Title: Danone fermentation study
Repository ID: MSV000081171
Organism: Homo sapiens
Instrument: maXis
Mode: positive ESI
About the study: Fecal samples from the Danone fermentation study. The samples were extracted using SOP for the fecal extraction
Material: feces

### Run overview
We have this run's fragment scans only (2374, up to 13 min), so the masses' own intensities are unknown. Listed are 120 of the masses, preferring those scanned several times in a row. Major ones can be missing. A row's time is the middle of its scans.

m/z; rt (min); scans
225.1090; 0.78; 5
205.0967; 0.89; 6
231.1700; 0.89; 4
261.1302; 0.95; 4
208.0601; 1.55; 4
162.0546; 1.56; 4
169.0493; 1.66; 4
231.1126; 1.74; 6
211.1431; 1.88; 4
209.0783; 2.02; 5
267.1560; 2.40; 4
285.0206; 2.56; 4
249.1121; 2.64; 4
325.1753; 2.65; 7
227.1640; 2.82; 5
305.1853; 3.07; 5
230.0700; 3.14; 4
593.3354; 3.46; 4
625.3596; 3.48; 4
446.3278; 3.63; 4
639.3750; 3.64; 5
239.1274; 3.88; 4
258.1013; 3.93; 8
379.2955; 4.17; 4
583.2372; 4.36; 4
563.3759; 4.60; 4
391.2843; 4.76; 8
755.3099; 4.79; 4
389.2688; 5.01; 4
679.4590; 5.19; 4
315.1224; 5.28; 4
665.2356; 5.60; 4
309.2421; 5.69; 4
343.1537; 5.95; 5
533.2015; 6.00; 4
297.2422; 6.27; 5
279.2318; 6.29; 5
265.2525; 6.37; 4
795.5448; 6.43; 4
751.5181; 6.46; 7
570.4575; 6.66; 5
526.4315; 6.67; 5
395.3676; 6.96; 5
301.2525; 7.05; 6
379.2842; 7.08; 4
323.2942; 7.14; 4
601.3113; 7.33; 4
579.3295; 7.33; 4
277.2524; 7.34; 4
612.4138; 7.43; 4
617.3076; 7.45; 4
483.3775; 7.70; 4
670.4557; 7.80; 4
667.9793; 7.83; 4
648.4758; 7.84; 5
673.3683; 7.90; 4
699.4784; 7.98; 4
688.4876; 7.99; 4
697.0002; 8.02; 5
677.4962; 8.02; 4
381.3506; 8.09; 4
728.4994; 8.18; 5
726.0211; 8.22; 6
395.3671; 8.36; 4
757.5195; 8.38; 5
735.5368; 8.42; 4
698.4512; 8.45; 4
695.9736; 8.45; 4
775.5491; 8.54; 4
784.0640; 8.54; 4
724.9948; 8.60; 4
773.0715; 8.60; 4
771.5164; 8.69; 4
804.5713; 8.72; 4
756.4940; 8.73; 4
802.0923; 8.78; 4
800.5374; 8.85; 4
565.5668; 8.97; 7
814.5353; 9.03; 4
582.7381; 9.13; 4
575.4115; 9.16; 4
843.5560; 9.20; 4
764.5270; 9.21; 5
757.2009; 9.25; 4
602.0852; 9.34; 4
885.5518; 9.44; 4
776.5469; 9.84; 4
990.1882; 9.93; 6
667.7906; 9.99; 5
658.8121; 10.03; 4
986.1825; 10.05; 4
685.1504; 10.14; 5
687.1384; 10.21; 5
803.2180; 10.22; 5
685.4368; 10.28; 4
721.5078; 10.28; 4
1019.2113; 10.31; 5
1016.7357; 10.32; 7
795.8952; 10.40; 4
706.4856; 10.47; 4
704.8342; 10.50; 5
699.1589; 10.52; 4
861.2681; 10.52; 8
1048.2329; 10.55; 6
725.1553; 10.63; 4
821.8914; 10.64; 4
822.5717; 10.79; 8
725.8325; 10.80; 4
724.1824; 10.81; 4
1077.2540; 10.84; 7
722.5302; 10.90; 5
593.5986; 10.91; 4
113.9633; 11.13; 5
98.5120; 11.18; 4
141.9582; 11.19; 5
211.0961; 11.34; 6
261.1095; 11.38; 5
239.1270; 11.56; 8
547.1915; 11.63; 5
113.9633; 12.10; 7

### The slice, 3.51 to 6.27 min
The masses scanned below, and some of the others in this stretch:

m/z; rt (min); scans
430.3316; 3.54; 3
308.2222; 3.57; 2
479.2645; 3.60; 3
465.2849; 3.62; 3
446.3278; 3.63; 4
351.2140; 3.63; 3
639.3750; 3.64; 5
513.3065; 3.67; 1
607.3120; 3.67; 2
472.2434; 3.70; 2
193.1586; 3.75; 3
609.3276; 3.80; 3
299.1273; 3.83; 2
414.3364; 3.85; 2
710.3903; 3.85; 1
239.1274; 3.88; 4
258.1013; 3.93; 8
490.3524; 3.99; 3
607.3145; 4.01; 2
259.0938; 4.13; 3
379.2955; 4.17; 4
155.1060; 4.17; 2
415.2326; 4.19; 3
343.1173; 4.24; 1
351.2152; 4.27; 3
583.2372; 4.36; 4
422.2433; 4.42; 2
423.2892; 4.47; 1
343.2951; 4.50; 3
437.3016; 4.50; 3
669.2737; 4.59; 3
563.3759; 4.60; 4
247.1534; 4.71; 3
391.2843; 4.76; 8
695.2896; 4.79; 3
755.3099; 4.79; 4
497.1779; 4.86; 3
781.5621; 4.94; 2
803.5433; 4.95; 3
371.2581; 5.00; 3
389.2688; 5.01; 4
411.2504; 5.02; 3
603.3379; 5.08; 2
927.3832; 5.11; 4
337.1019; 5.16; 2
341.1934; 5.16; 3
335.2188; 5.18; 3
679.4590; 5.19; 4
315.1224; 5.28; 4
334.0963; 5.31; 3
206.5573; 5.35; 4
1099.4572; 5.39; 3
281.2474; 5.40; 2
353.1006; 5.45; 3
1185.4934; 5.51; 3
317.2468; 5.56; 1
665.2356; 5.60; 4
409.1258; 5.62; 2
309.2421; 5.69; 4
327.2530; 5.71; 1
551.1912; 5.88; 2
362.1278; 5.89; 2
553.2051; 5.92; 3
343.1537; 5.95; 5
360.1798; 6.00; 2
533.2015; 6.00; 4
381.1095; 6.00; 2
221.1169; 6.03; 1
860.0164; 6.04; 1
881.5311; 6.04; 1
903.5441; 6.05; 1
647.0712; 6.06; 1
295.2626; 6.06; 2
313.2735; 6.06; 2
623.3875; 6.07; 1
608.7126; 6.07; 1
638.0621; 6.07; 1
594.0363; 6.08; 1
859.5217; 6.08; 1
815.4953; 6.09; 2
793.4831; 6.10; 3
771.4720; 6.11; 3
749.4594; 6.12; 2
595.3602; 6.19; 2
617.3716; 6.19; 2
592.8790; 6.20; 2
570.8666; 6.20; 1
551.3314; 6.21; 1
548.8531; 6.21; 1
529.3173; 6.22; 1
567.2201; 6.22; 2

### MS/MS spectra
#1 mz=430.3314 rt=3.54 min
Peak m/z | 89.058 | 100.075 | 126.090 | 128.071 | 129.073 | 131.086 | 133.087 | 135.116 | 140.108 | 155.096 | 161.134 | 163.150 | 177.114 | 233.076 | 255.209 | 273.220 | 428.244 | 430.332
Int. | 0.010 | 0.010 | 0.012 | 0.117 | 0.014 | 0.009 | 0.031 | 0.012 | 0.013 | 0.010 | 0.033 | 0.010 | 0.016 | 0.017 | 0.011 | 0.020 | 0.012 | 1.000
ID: Composition C27H44NO3+; not identified further.
Peaks:
- 100.075 C5H10NO+
- 128.071 C6H10NO2+
- 135.116 C10H15+
- 273.220 C19H29O+
- 430.332 precursor

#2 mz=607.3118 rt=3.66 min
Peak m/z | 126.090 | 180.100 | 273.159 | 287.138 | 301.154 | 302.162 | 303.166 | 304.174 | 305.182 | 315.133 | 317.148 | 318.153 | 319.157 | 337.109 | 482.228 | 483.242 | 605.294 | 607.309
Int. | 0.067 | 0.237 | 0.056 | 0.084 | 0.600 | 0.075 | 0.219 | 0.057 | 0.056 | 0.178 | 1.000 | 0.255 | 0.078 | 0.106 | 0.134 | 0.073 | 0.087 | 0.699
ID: C33H43N4O7+; most likely C33H42N4O7 as [M+H]+. No structure assigned. Class: Tetrapyrroles and derivatives.
Candidates for C33H42N4O7 [M+H]+, with the chance of each:
- C=CC1=C(C)C(Cc2[nH]c(Cc3[nH]c(C=C4NC(=O)C(C)C4CC)c(C)c3CCC(=O)O)c(CC(O)C(=O)O)c2C)NC1=O (0.08)
- C=CC1=C(C)C(Cc2[nH]c(Cc3[nH]c(C=C4NC(=O)C(C)C4CCO)c(C)c3CCC(=O)O)c(CCC(=O)O)c2C)NC1=O (0.04)
- C=CC1=C(C)C(Cc2[nH]c(Cc3[nH]c(C=C4NC(=O)C(C)C4C(C)O)c(C)c3CCC(=O)O)c(CCC(=O)O)c2C)NC1=O (0.04)
- CC=C1C(=O)NC(Cc2[nH]c(Cc3[nH]c(C=C4NC(=O)C(C)C4CC)c(C)c3CCC(=O)O)c(CCC(=O)O)c2C)C1=CO (0.03)
- not listed (0.81)
Peaks:
- 126.090 C7H12NO+
- 180.100 C8H12N4O+•
- 273.159 C16H21N2O2+
- 287.138 C16H19N2O3+
- 301.154 C17H21N2O3+
- 303.166 C12H23N4O5+
- 304.174 C14H26NO6+
- 305.182 C12H25N4O5+
- 315.133 C17H19N2O4+
- 317.148 C17H21N2O4+
- 482.228 C26H32N3O6+
- 607.309 precursor

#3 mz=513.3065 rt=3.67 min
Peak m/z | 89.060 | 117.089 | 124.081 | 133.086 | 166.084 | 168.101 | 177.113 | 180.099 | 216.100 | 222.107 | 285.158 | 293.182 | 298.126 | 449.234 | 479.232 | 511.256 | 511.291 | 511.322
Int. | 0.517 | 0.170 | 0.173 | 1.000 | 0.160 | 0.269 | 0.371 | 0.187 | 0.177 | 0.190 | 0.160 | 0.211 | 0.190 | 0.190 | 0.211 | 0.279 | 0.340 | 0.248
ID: Fragments with one fitting formula: 133.086 C6H13O3+, 89.060 C4H9O2+. Commonly read as 133.086 (polyethylene glycol unit), 89.060 (polyethylene glycol unit), though other structures fit.

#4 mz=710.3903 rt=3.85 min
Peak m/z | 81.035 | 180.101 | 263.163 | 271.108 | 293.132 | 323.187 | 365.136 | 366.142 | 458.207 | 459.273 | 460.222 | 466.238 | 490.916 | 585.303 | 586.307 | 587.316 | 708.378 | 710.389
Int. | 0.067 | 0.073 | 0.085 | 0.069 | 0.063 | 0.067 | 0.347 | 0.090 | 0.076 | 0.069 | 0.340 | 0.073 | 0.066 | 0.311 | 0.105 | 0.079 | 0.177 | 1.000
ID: Ion C39H49FN9O3+; neutral C39H48FN9O3, RDBE 20; structure open.
Peaks:
- 81.035 C2H6FO2+
- 180.101 C10H14NO2+
- 263.163 C16H23O3+
- 271.108 C15H15N2O3+
- 323.187 C16H24FN4O2+
- 365.136 C18H17N6O3+
- 458.207 C28H24N7+
- 710.389 precursor

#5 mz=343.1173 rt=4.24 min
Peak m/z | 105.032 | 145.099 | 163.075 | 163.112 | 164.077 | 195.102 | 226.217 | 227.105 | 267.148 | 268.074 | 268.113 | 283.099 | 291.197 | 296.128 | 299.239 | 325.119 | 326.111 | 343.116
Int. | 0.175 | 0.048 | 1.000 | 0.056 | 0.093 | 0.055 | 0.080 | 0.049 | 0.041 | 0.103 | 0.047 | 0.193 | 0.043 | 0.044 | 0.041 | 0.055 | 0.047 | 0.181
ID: Composition C19H19O6+; not identified further.
Peaks:
- 105.032 C7H5O+
- 163.075 C10H11O2+
- 195.102 C11H15O3+
- 227.105 C15H15O2+
- 343.116 precursor

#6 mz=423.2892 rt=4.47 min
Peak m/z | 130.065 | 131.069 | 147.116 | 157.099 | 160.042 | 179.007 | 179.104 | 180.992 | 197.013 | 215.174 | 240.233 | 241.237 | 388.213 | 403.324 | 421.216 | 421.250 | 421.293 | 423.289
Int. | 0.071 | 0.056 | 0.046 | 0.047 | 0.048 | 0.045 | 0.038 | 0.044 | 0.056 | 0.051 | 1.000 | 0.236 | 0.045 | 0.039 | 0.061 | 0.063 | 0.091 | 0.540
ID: Ion formula probably C20H43N2O5S+.

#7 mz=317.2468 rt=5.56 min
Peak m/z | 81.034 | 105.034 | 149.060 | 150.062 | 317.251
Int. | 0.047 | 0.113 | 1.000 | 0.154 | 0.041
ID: C21H33O2+; most likely C21H32O2 as [M+H]+. No structure assigned.
Peaks:
- 105.034 C7H5O+
- 149.060 C9H9O2+

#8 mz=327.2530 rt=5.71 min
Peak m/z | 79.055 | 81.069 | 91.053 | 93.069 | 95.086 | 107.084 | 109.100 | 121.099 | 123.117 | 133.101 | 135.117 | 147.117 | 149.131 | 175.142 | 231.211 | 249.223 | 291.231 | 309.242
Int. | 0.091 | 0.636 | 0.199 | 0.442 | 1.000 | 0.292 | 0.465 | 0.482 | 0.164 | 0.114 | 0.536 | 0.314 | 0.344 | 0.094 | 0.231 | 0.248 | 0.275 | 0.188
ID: Level 3: related to the [M+H]+ ion of Avocadene 2-acetate, C=CCCCCCCCCCCCC(O)CC(CO)OC(C)=O, with -H2 (-2.0157 Da). Ion C19H35O4+, neutral C19H34O4. Reads as two fewer hydrogens (one more ring or double bond). Treat the relationship as a lead only.
Peaks:
- 79.055 C6H7+
- 81.069 C6H9+
- 91.053 C7H7+
- 93.069 C7H9+
- 95.086 C7H11+
- 109.100 C8H13+
- 123.117 C9H15+
- 133.101 C10H13+
- 135.117 C10H15+
- 147.117 C11H15+
- 149.131 C11H17+
- 231.211 C17H27+

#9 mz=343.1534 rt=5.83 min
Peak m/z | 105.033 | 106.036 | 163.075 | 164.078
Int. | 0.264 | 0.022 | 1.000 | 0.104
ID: Likely Di(propylene glycol) dibenzoate, CC(COCC(C)OC(=O)c1ccccc1)OC(=O)c1ccccc1 or a close isomer (C20H22O5, [M+H]+).
Candidates for C20H22O5 [M+H]+, with the chance of each:
- Di(propylene glycol) dibenzoate, CC(COCC(C)OC(=O)c1ccccc1)OC(=O)c1ccccc1 (0.34)
- 2-(2-benzoyloxypropoxy)propyl benzoate, CC(COC(=O)c1ccccc1)OCC(C)OC(=O)c1ccccc1 (0.11)
- 3-(3-benzoyloxypropoxy)propyl benzoate, O=C(OCCCOCCCOC(=O)c1ccccc1)c1ccccc1 (0.10)
- 2-(1-benzoyloxypropan-2-yloxy)propyl benzoate, CC(COC(=O)c1ccccc1)OC(C)COC(=O)c1ccccc1 (0.09)
- not listed (0.36)
Peaks:
- 105.033 C7H5O+
- 163.075 C10H11O2+

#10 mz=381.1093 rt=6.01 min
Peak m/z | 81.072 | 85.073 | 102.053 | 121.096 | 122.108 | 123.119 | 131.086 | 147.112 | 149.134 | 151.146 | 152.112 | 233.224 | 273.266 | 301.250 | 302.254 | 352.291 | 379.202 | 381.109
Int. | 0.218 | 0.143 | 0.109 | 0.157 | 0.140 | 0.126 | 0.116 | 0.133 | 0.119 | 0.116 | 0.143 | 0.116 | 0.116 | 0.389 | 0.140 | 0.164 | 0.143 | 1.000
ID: Comes out with scan 9, and the two masses fit one molecule, C20H22O5, as [M+H]+ there and [M+K]+ here. That would make the ion C20H22KO5+.

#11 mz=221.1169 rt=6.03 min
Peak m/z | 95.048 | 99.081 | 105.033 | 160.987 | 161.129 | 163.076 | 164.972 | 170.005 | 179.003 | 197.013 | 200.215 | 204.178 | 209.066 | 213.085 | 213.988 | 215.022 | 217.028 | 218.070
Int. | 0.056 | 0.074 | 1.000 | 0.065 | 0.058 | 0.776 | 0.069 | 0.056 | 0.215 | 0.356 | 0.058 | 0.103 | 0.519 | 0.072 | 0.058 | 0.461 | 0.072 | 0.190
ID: C13H17O3+; most likely C13H16O3 as [M+H]+. No structure assigned. Much of the strong signal is not assigned to this ion.

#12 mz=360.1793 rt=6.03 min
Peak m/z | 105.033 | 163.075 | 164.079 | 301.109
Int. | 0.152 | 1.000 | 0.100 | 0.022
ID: This mass peaks at the same time as that of scan 9, and the two masses fit one molecule, C20H22O5, as [M+H]+ there and [M+NH4]+ here. [M+NH4]+ of C20H22O5; best candidate, uncertain: Di(propylene glycol) dibenzoate, CC(COCC(C)OC(=O)c1ccccc1)OC(=O)c1ccccc1.
Candidates for C20H22O5 [M+NH4]+, with the chance of each:
- Di(propylene glycol) dibenzoate, CC(COCC(C)OC(=O)c1ccccc1)OC(=O)c1ccccc1 (0.51)
- 2-(2-benzoyloxypropoxy)propyl benzoate, CC(COC(=O)c1ccccc1)OCC(C)OC(=O)c1ccccc1 (0.14)
- 2-(1-benzoyloxypropan-2-yloxy)propyl benzoate, CC(COC(=O)c1ccccc1)OC(C)COC(=O)c1ccccc1 (0.06)
- 3-(3-benzoyloxypropoxy)propyl benzoate, O=C(OCCCOCCCOC(=O)c1ccccc1)c1ccccc1 (0.04)
- not listed (0.25)
Peaks:
- 105.033 C7H5O+
- 163.075 C10H11O2+

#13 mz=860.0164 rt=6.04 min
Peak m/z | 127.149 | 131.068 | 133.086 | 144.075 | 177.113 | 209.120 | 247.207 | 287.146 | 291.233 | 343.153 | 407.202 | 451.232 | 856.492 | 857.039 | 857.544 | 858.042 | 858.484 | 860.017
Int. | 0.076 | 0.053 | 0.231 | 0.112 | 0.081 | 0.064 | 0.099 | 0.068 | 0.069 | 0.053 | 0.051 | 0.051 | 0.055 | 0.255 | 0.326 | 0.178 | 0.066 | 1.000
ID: Fragments with one fitting formula: 133.086 C6H13O3+. Commonly read as 133.086 (polyethylene glycol unit), though other structures fit.

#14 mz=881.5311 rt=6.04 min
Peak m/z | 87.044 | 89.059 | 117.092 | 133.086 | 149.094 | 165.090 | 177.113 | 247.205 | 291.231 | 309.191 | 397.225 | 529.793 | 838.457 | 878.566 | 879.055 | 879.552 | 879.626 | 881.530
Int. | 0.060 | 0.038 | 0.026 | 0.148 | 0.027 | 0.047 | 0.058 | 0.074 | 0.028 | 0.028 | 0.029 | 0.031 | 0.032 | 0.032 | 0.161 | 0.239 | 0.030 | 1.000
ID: Ion formula probably C40H81O20+.

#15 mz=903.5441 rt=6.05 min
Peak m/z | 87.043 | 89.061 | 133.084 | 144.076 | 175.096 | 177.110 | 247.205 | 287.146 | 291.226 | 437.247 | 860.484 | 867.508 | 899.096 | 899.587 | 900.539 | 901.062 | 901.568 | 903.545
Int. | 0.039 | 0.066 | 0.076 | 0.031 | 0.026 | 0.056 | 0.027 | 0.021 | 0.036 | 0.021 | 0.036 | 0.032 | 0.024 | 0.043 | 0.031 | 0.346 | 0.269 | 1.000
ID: Fragments with one fitting formula: 144.076 C5H10N3O2+, 87.043 C4H7O2+.

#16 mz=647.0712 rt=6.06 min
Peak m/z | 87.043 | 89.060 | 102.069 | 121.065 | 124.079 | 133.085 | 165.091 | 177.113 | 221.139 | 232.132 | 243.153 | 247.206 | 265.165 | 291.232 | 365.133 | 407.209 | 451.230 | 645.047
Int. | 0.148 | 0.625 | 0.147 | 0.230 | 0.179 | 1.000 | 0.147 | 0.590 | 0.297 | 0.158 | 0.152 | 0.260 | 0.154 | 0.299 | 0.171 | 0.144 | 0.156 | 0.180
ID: Fragments with one fitting formula: 133.085 C6H13O3+, 89.060 C4H9O2+. Commonly read as 133.085 (polyethylene glycol unit), 89.060 (polyethylene glycol unit), though other structures fit.

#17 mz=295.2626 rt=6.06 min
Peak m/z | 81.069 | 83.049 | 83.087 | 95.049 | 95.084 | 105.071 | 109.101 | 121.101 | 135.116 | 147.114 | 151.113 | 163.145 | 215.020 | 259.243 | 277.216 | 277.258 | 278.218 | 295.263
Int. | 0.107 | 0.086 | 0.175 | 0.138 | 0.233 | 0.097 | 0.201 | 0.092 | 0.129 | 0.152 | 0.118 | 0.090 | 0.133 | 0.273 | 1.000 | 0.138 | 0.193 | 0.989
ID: Composition C19H35O2+; not identified further. A better scan would help confirm this.

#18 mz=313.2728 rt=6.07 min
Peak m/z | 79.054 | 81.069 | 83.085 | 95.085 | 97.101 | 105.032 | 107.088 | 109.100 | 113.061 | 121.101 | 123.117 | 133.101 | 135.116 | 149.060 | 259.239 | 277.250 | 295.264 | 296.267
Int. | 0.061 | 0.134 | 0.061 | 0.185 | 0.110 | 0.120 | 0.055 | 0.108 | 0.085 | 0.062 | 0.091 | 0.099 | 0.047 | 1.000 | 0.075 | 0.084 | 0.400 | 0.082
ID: C19H37O3+; most likely C19H36O3 as [M+H]+. No structure assigned.

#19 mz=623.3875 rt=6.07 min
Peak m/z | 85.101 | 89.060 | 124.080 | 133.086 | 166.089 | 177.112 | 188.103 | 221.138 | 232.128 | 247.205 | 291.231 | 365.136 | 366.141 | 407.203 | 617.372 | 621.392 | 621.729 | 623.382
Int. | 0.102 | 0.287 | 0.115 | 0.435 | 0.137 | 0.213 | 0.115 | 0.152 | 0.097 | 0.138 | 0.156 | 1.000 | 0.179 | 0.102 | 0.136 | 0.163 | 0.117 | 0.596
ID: Fragments with one fitting formula: 133.086 C6H13O3+, 89.060 C4H9O2+, 85.101 C6H13+. Commonly read as 133.086 (polyethylene glycol unit), 89.060 (polyethylene glycol unit), though other structures fit.

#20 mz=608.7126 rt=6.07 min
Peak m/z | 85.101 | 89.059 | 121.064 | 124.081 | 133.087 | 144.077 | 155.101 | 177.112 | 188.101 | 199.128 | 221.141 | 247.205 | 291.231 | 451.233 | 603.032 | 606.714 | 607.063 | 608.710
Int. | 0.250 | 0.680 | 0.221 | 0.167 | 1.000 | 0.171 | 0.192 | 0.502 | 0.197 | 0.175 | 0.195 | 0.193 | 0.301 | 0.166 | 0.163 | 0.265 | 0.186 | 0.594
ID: Fragments with one fitting formula: 121.064 C8H9O+, 89.059 C4H9O2+, 85.101 C6H13+. Commonly read as 89.059 (polyethylene glycol unit), though other structures fit.

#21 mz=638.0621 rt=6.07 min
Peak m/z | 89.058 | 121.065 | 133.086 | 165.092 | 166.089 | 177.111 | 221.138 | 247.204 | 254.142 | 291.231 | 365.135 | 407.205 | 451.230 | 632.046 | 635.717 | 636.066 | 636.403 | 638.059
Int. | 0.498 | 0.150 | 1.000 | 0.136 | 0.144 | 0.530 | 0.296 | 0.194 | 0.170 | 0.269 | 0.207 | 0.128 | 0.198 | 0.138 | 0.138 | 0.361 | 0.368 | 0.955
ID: Fragments with one fitting formula: 133.086 C6H13O3+. Commonly read as 133.086 (polyethylene glycol unit), though other structures fit.

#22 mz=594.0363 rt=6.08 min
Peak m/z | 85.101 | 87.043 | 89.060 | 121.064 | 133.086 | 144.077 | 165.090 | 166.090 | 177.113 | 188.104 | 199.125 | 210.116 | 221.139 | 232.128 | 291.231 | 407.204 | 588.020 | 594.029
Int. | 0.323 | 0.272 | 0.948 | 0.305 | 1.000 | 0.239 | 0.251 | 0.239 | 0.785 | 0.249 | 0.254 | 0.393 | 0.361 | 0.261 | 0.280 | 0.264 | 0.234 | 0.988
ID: Fragments with one fitting formula: 133.086 C6H13O3+, 89.060 C4H9O2+, 87.043 C4H7O2+, 85.101 C6H13+. Commonly read as 133.086 (polyethylene glycol unit), 89.060 (polyethylene glycol unit), though other structures fit.

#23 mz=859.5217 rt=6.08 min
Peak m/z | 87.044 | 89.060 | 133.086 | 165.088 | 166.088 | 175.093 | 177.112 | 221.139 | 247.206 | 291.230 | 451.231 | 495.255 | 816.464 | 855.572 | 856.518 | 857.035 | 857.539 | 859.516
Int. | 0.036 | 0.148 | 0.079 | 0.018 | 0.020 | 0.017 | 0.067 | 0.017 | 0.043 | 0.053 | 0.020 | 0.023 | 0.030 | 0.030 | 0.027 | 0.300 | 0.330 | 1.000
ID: Fragments with one fitting formula: 133.086 C6H13O3+, 89.060 C4H9O2+, 87.044 C4H7O2+. Commonly read as 133.086 (polyethylene glycol unit), 89.060 (polyethylene glycol unit), though other structures fit.

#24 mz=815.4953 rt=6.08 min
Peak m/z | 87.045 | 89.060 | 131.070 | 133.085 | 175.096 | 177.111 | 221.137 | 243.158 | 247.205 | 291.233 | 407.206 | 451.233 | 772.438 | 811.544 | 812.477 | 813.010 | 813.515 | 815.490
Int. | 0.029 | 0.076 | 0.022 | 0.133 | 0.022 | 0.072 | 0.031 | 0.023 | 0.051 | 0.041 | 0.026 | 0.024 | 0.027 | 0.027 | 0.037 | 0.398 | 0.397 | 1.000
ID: Fragments with one fitting formula: 131.070 C6H11O3+, 89.060 C4H9O2+. Commonly read as 89.060 (polyethylene glycol unit), though other structures fit.

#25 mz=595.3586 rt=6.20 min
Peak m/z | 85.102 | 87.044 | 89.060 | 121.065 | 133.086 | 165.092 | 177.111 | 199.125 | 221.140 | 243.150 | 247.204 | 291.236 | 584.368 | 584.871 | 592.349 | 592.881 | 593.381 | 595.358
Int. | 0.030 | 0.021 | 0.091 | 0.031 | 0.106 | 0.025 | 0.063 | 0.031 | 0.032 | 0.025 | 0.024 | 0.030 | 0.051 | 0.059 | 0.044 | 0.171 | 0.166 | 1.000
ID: Fragments with one fitting formula: 133.086 C6H13O3+, 121.065 C8H9O+, 89.060 C4H9O2+, 87.044 C4H7O2+. Commonly read as 133.086 (polyethylene glycol unit), 89.060 (polyethylene glycol unit), though other structures fit.

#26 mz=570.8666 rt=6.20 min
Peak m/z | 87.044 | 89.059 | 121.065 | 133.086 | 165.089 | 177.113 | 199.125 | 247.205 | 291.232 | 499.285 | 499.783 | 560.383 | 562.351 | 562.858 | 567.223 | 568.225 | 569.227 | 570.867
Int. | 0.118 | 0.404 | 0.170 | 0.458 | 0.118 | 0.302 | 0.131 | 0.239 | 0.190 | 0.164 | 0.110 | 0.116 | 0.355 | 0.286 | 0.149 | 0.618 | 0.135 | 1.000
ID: Fragments with one fitting formula: 133.086 C6H13O3+, 121.065 C8H9O+, 89.059 C4H9O2+, 87.044 C4H7O2+. Commonly read as 133.086 (polyethylene glycol unit), 89.059 (polyethylene glycol unit), though other structures fit.

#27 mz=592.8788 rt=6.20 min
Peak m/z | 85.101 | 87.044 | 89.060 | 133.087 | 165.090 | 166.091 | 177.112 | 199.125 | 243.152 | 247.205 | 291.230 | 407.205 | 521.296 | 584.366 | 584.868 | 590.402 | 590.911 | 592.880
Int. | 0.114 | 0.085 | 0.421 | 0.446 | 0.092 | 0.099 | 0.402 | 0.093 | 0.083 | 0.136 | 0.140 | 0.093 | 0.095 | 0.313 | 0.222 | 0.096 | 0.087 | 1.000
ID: Fragments with one fitting formula: 89.060 C4H9O2+, 87.044 C4H7O2+, 85.101 C6H13+. Commonly read as 89.060 (polyethylene glycol unit), though other structures fit.

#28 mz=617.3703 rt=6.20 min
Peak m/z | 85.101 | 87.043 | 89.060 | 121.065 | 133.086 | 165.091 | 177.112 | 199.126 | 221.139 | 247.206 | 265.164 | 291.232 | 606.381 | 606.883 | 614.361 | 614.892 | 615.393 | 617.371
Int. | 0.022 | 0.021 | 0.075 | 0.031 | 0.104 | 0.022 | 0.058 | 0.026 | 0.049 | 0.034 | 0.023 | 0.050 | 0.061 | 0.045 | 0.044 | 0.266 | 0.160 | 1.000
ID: Fragments with one fitting formula: 165.091 C10H13O2+, 133.086 C6H13O3+, 121.065 C8H9O+, 89.060 C4H9O2+, 87.043 C4H7O2+, 85.101 C6H13+. Commonly read as 133.086 (polyethylene glycol unit), 89.060 (polyethylene glycol unit), though other structures fit.

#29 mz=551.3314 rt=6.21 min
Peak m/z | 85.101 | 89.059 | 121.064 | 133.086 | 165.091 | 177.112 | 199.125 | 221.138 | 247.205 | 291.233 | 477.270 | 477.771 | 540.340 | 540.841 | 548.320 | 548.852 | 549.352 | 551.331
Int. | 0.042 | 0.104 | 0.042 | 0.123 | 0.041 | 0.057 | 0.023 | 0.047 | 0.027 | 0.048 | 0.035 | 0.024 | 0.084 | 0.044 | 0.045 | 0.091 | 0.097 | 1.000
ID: Fragments with one fitting formula: 165.091 C10H13O2+, 133.086 C6H13O3+, 121.064 C8H9O+, 89.059 C4H9O2+, 85.101 C6H13+. Commonly read as 133.086 (polyethylene glycol unit), 89.059 (polyethylene glycol unit), though other structures fit.

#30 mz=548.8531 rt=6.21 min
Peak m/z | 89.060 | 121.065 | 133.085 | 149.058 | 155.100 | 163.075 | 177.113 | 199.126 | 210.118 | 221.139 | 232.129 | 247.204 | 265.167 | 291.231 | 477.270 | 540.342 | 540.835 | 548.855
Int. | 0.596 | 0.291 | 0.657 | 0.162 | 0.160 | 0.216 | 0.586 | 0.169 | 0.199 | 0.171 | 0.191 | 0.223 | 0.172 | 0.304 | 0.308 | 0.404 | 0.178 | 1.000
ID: Fragments with one fitting formula: 121.065 C8H9O+, 89.060 C4H9O2+. Commonly read as 89.060 (polyethylene glycol unit), though other structures fit.

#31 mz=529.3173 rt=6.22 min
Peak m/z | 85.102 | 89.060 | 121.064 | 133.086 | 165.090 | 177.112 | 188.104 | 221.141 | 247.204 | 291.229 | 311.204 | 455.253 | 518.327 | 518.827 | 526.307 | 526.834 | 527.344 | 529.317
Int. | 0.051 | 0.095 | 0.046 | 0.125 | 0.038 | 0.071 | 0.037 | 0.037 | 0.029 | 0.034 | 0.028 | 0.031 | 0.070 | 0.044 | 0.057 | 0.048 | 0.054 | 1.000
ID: Ion formula probably C31H45O7+. A better scan would help confirm this.

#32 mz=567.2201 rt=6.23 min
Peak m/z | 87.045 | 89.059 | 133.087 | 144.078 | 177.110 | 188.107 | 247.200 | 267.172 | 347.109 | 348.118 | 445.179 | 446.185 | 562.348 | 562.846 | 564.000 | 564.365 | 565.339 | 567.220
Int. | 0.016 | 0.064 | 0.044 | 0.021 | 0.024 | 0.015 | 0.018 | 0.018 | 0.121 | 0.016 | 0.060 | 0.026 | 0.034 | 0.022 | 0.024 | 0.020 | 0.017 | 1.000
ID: Ion formula probably C29H36NaO10+. A better scan would help confirm this.

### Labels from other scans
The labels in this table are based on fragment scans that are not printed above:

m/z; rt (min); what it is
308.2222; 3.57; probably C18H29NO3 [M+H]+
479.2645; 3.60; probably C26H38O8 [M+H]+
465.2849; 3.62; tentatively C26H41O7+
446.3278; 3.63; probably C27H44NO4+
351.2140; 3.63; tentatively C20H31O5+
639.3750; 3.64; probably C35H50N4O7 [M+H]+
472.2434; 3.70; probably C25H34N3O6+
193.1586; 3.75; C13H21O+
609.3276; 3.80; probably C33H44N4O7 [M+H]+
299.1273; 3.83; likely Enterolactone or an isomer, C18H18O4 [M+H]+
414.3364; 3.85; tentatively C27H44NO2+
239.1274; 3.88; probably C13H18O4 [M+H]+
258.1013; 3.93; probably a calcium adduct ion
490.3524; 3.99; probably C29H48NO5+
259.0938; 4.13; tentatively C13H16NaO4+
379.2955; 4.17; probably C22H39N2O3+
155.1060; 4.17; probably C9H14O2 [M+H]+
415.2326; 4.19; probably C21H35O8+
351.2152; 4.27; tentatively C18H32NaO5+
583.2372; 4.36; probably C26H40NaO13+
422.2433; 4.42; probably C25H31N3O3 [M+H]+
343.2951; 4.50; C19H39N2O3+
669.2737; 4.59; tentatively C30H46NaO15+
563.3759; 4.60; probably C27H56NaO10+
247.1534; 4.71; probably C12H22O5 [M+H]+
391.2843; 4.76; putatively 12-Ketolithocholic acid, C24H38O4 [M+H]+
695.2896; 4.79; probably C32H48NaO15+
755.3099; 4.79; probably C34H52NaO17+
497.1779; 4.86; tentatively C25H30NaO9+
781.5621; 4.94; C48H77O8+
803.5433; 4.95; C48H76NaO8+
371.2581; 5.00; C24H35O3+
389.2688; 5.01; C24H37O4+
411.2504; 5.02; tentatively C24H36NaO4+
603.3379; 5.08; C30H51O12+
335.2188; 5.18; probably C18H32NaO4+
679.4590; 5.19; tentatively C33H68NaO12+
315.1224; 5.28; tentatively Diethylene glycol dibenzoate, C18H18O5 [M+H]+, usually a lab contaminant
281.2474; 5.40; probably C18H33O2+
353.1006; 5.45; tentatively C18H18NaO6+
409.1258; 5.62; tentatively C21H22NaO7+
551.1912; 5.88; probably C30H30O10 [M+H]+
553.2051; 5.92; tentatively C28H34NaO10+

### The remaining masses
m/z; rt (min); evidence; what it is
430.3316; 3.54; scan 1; C27H44NO3+
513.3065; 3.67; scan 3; unlabelled
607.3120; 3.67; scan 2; probably C33H42N4O7 [M+H]+
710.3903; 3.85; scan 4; C39H49FN9O3+
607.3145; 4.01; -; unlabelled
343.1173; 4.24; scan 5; C19H19O6+
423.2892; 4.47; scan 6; tentatively C20H43N2O5S+
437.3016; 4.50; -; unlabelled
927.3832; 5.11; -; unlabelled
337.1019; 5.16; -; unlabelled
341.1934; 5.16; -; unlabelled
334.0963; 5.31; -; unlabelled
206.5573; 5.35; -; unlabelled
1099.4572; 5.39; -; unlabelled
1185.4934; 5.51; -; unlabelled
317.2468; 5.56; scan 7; probably C21H32O2 [M+H]+
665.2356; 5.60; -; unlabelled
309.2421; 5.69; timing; probably [M+H-H2O]+ of the molecule that gives 327.2530 (C19H34O4)
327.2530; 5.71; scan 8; probably C19H34O4 [M+H]+
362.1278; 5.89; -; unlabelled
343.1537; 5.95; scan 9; likely Di(propylene glycol) dibenzoate or an isomer, C20H22O5 [M+H]+, usually a lab contaminant
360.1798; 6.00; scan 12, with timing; probably [M+NH4]+ of the molecule that gives 343.1537 (likely Di(propylene glycol) dibenzoate or an isomer), usually a lab contaminant
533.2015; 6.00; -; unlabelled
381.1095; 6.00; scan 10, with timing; probably [M+K]+ of the molecule that gives 343.1537 (likely Di(propylene glycol) dibenzoate or an isomer), usually a lab contaminant
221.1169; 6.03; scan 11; probably C13H16O3 [M+H]+ (the spectrum may be mixed)
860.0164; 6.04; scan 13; unlabelled
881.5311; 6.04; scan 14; tentatively C40H81O20+, in a PEG-type series, so probably a contaminant
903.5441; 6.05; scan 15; unlabelled
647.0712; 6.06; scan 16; unlabelled
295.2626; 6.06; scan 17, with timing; probably [M+H-H2O]+ of the molecule that gives 313.2735 (C19H36O3)
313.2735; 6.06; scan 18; probably C19H36O3 [M+H]+
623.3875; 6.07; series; likely a PEG-type polymer or detergent, in a series with steps of C2H4O
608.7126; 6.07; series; likely a PEG-type polymer or detergent, in a series with steps of C2H4O
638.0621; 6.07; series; likely a PEG-type polymer or detergent, in a series with steps of C2H4O
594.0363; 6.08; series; likely a PEG-type polymer or detergent, in a series with steps of C2H4O
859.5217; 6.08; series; likely a PEG-type polymer or detergent, in a series with steps of C2H4O
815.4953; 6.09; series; likely a PEG-type polymer or detergent, in a series with steps of C2H4O
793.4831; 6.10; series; likely a PEG-type polymer or detergent, in a series with steps of C2H4O
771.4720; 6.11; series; likely a PEG-type polymer or detergent, in a series with steps of C2H4O
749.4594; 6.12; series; likely a PEG-type polymer or detergent, in a series with steps of C2H4O
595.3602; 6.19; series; likely a PEG-type polymer or detergent, in a series with steps of C2H4O
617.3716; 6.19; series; likely a PEG-type polymer or detergent, in a series with steps of C2H4O
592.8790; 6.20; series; likely a PEG-type polymer or detergent, in a series with steps of C2H4O
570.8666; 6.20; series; likely a PEG-type polymer or detergent, in a series with steps of C2H4O
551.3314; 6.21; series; likely a PEG-type polymer or detergent, in a series with steps of C2H4O
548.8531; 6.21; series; likely a PEG-type polymer or detergent, in a series with steps of C2H4O
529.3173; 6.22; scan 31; tentatively C31H45O7+, in a PEG-type series, so probably a contaminant
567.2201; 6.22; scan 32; tentatively C29H36NaO10+

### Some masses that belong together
- At 5.71 min, 2 masses probably come from one molecule, C19H34O4: 327.2530 [M+H]+ and 309.2421 [M+H-H2O]+.
- At 5.95 min, 3 masses probably come from one molecule, likely Di(propylene glycol) dibenzoate or an isomer (C20H22O5), usually a lab contaminant: 343.1537 [M+H]+, 360.1798 [M+NH4]+ and 381.1095 [M+K]+.
- At 6.06 min, 2 masses probably come from one molecule, C19H36O3: 313.2735 [M+H]+ and 295.2626 [M+H-H2O]+.